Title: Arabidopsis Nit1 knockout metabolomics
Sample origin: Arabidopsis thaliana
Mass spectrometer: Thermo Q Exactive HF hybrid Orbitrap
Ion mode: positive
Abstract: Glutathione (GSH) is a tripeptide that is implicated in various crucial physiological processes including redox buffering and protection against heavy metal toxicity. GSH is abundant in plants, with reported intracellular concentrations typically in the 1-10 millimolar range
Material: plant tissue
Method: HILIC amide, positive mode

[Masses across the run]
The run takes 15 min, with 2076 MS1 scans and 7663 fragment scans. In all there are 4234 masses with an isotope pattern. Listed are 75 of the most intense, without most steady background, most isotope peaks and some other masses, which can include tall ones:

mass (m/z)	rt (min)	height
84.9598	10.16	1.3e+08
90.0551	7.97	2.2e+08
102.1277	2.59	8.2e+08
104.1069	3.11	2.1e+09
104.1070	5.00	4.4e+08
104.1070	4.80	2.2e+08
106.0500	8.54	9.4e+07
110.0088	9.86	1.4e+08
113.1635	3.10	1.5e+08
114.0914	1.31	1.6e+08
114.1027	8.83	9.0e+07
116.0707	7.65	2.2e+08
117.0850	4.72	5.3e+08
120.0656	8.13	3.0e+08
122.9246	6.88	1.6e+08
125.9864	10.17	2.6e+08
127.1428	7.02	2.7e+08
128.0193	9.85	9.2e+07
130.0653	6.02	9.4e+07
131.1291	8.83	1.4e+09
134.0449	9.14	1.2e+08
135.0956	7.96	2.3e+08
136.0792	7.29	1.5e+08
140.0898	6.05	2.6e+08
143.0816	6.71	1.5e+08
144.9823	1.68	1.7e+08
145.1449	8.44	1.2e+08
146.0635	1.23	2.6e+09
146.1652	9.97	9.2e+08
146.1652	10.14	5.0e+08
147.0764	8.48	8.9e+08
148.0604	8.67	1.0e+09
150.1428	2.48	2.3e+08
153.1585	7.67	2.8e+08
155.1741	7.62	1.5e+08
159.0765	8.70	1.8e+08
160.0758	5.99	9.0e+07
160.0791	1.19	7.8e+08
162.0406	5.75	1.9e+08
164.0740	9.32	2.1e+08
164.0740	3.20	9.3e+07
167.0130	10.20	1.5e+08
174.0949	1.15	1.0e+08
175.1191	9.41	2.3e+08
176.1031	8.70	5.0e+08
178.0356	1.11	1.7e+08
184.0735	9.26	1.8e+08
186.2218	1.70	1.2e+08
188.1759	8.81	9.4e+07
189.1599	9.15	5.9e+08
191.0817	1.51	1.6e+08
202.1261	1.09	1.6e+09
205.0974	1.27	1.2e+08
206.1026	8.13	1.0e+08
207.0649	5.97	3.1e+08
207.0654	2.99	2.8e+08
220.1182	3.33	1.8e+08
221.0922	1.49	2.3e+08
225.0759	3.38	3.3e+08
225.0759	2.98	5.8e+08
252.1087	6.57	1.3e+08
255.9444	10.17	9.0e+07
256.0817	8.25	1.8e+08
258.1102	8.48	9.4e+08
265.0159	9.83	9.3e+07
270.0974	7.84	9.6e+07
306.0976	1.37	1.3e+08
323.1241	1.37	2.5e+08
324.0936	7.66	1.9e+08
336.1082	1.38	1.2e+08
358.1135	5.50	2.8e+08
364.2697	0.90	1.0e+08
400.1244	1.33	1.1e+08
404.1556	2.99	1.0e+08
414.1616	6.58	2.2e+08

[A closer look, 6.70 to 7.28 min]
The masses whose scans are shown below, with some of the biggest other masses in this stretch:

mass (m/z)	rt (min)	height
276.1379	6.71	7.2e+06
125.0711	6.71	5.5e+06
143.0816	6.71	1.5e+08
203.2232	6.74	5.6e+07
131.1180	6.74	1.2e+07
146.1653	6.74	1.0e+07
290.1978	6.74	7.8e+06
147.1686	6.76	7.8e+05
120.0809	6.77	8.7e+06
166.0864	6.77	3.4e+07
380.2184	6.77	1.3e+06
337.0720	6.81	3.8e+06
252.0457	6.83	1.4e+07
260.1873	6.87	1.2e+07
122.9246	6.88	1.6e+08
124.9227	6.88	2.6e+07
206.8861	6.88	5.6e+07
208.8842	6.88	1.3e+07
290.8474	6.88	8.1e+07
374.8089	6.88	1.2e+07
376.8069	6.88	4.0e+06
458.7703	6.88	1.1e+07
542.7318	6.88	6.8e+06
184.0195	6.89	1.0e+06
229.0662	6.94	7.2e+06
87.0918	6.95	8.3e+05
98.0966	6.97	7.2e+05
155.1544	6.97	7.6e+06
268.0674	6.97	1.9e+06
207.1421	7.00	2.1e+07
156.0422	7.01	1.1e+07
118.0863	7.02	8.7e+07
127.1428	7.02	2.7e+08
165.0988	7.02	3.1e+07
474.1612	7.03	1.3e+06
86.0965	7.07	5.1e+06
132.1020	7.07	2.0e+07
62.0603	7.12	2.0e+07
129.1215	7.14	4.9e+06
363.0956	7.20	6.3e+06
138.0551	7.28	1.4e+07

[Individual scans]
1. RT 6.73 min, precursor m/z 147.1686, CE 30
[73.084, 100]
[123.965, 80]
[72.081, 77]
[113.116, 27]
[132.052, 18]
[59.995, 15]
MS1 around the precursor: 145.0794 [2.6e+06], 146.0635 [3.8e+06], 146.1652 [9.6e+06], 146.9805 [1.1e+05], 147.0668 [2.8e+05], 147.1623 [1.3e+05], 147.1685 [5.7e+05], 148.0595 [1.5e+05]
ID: The ion is C7H20N3+. What was isolated is the M+1 isotope of that ion. The spectrum may be mixed.

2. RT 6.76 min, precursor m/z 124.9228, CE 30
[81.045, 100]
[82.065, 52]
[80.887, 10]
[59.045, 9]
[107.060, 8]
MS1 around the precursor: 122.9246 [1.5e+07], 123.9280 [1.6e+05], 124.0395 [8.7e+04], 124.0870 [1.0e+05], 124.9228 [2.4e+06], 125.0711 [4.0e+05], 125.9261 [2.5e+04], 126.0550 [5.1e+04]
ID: Formula: undetermined. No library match.

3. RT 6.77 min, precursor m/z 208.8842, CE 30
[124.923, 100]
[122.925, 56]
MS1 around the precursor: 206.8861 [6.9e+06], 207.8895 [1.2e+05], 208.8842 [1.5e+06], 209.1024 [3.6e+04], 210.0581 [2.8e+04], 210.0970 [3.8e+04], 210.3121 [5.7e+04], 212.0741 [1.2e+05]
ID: Reads as inorganic or metal-containing ion.

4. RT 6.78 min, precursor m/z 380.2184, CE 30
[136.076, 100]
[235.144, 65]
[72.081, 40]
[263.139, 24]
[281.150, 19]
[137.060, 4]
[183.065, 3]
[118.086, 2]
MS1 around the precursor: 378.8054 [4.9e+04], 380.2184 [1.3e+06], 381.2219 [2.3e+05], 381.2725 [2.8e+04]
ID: Tentatively Val-tyr-val, CC(C)C(N)C(=O)NC(Cc1ccc(O)cc1)C(=O)NC(C(=O)O)C(C)C or a related isomer (C19H29N3O5, [M+H]+).
Assigned peaks: 72.081 C4H10N+; 136.076 C8H10NO+; 235.144 C13H19N2O2+; 263.139 C14H19N2O3+; 281.150 C14H21N2O4+ (loss of C5H9NO)

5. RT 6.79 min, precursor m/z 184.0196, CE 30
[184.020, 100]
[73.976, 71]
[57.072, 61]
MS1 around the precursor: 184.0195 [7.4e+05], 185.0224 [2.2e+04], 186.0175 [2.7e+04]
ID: The ion is C6H11KNOS+. Another ion of the same compound would help confirm this.

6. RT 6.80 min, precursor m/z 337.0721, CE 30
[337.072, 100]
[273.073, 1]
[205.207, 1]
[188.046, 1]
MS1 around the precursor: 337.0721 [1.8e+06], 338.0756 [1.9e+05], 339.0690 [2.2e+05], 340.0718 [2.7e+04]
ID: The ion is C11H22KO7S+. Another ion of the same compound would help confirm this.

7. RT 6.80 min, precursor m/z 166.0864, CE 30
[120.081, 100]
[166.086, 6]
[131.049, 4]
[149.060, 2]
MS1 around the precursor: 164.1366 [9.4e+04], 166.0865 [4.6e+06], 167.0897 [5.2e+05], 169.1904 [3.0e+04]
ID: C9H12NO2+; most likely C9H11NO2 as [M+H]+. No structure assigned. Class: Carboxylic acids and derivatives.
Candidates, with the chance of each: Cinnamic acid, O=C(O)C=Cc1ccccc1 as [M+NH4]+: 16%; Phenylalanine, NC(Cc1ccccc1)C(=O)O as [M+H]+: 9%; something else: 75%
Assigned peaks: 120.081 C8H10N+ (loss of CH2O2); 166.086 precursor

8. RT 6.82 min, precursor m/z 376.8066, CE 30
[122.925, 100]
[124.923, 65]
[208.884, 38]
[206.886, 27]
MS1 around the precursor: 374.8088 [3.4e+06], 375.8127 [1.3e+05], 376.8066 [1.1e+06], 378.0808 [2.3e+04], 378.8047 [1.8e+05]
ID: Reads as inorganic or metal-containing ion.

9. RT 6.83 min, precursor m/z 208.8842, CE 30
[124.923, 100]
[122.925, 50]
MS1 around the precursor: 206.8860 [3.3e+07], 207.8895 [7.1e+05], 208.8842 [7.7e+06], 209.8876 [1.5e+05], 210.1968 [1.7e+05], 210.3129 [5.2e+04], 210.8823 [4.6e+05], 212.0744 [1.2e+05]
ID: Reads as inorganic or metal-containing ion. A better scan would help confirm this.

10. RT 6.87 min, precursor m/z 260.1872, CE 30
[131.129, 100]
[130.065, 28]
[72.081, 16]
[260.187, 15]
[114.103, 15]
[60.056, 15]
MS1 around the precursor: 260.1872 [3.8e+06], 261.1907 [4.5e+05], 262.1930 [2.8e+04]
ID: C14H22N5+; most likely C14H21N5 as [M+H]+. No structure assigned. Class: Indoles and derivatives.
Candidates for C14H21N5 [M+H]+, with the chance of each: N=C(N)NCCCCNCc1c[nH]c2ccccc12: 46%; N=C(NCCCCN)NCc1c[nH]c2ccccc12: 8%; N=C(N)N(CCCCN)Cc1c[nH]c2ccccc12 (in silico): 3%; something else: 43%
Assigned peaks: 72.081 C4H10N+; 114.103 C5H12N3+; 130.065 C9H8N+; 131.129 C5H15N4+; 260.187 precursor

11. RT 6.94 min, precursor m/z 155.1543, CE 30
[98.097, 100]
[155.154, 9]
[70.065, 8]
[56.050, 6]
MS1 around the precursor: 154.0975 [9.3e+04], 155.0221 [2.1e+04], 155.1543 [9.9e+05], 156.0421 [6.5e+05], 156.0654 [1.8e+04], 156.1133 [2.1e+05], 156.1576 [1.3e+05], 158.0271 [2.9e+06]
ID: C9H19N2+; most likely C9H18N2 as [M+H]+. No structure assigned.
Candidates for C9H18N2 [M+H]+, with the chance of each: N,N'-bis(prop-2-enyl)propane-1,3-diamine, C=CCNCCCNCC=C: 25%; something else: 75%
Assigned peaks: 56.050 C3H6N+ (loss of C6H13N); 70.065 C4H8N+ (loss of C5H11N); 98.097 C6H12N+ (loss of C3H7N); 155.154 precursor

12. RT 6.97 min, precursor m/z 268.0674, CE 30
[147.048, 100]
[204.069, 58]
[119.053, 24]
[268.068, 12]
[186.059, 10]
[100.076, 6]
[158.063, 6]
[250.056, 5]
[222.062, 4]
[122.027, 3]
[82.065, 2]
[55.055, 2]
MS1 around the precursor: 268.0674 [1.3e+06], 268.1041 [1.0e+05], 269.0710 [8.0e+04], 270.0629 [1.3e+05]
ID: C9H18NO4S2+; most likely C9H17NO4S2 as [M+H]+. No structure assigned. Class: Carboxylic acids and derivatives.
Assigned peaks: 100.076 C5H10NO+; 119.053 C5H11OS+; 147.048 C6H11O2S+; 158.063 C7H12NOS+; 186.059 C8H12NO2S+; 204.069 C8H14NO3S+ (loss of CH4OS); 222.062 C8H16NO2S2+ (loss of CH2O2); 250.056 C9H16NO3S2+ (loss of H2O); 268.068 precursor

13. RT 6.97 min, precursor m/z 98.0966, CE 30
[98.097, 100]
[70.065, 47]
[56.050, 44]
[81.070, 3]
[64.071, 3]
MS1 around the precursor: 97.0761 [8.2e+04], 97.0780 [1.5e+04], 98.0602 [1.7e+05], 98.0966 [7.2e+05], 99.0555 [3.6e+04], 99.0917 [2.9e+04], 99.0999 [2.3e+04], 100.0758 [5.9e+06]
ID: Elutes with scan 11, whose fragments include this mass, so it may be a piece formed before the scan. Without that clue: The ion is C6H12N+.
Assigned peaks: 56.050 C3H6N+ (loss of C3H6); 70.065 C4H8N+ (loss of C2H4); 81.070 C6H9+ (loss of NH3); 98.097 precursor

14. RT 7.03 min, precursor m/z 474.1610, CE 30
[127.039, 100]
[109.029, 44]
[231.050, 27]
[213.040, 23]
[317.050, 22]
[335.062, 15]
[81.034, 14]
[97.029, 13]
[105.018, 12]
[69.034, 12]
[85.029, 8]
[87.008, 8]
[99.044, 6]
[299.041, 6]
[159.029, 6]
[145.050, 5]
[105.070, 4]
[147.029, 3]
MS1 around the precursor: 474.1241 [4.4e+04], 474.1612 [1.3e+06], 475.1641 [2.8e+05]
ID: The ion is C20H28NO12+.
Assigned peaks: 69.034 C4H5O+; 81.034 C5H5O+; 85.029 C4H5O2+; 87.008 C3H3O3+; 97.029 C5H5O2+; 99.044 C5H7O2+; 105.018 C3H5O4+; 109.029 C6H5O2+; 127.039 C6H7O3+; 145.050 C6H9O4+; 159.029 C6H7O5+; 213.040 C9H9O6+; 231.050 C9H11O7+; 317.050 C12H13O10+; 335.062 C12H15O11+

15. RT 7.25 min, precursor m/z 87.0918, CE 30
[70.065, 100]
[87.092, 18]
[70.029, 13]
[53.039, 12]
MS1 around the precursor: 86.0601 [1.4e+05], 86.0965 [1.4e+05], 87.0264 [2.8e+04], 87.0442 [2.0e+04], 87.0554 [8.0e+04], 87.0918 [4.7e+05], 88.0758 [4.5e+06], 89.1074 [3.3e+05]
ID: C4H11N2+; most likely C4H10N2 as [M+H]+. No structure assigned. A better scan would help confirm this.
Candidates for C4H10N2 [M+H]+, with the chance of each: 2-methylcyclopropane-1,1-diamine, CC1CC1(N)N: 12%; 3-iminobutan-2-amine, CC(=N)C(C)N: 6%; 1-imino-2-methylpropan-2-amine, CC(C)(N)C=N: 5%; something else: 77%
Assigned peaks: 70.065 C4H8N+ (loss of NH3); 87.092 precursor

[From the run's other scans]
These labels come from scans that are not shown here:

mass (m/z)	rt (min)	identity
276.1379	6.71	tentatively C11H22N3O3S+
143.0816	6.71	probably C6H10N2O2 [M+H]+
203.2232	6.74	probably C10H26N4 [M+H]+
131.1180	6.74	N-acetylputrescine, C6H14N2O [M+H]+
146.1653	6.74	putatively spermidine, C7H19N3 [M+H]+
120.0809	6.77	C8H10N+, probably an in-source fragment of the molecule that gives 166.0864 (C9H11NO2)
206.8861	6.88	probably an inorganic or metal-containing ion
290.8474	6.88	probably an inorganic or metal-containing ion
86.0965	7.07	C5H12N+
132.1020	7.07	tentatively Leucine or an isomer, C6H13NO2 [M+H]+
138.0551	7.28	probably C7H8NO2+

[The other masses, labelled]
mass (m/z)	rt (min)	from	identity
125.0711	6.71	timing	probably [M+H-H2O]+ of the molecule that gives 143.0816 (C6H10N2O2)
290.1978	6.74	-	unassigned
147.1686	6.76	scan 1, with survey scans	probably an isotope peak of 146.1653
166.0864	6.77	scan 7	probably C9H11NO2 [M+H]+
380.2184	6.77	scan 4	tentatively Val-tyr-val or an isomer, C19H29N3O5 [M+H]+
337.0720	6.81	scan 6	probably C11H22KO7S+
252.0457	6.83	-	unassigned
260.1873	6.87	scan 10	probably C14H21N5 [M+H]+
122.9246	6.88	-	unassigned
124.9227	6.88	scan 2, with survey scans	probably an isotope peak of 122.9246
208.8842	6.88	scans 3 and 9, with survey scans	probably an isotope peak of 206.8861
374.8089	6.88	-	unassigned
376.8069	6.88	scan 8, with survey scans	probably an isotope peak of 374.8089
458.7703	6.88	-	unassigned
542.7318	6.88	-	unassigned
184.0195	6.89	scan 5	probably C6H11KNOS+
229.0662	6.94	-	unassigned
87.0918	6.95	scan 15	probably C4H10N2 [M+H]+
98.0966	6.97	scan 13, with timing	C6H12N+, probably an in-source fragment of the molecule that gives 155.1544 (C9H18N2)
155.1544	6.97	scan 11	probably C9H18N2 [M+H]+
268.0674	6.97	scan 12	probably C9H17NO4S2 [M+H]+
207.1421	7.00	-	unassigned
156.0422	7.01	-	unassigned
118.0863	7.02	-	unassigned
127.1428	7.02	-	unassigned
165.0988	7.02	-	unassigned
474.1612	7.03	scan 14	C20H28NO12+
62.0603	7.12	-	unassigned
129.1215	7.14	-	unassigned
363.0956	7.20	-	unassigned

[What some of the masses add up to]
- At 6.71 min, 2 masses probably come from one molecule, C6H10N2O2: 143.0816 [M+H]+ and 125.0711 [M+H-H2O]+.
- At 6.77 min, 2 masses probably come from one molecule, C9H11NO2: 166.0864 [M+H]+ and 120.0809 fragment.
- At 6.97 min, 2 masses probably come from one molecule, C9H18N2: 155.1544 [M+H]+ and 98.0966 fragment.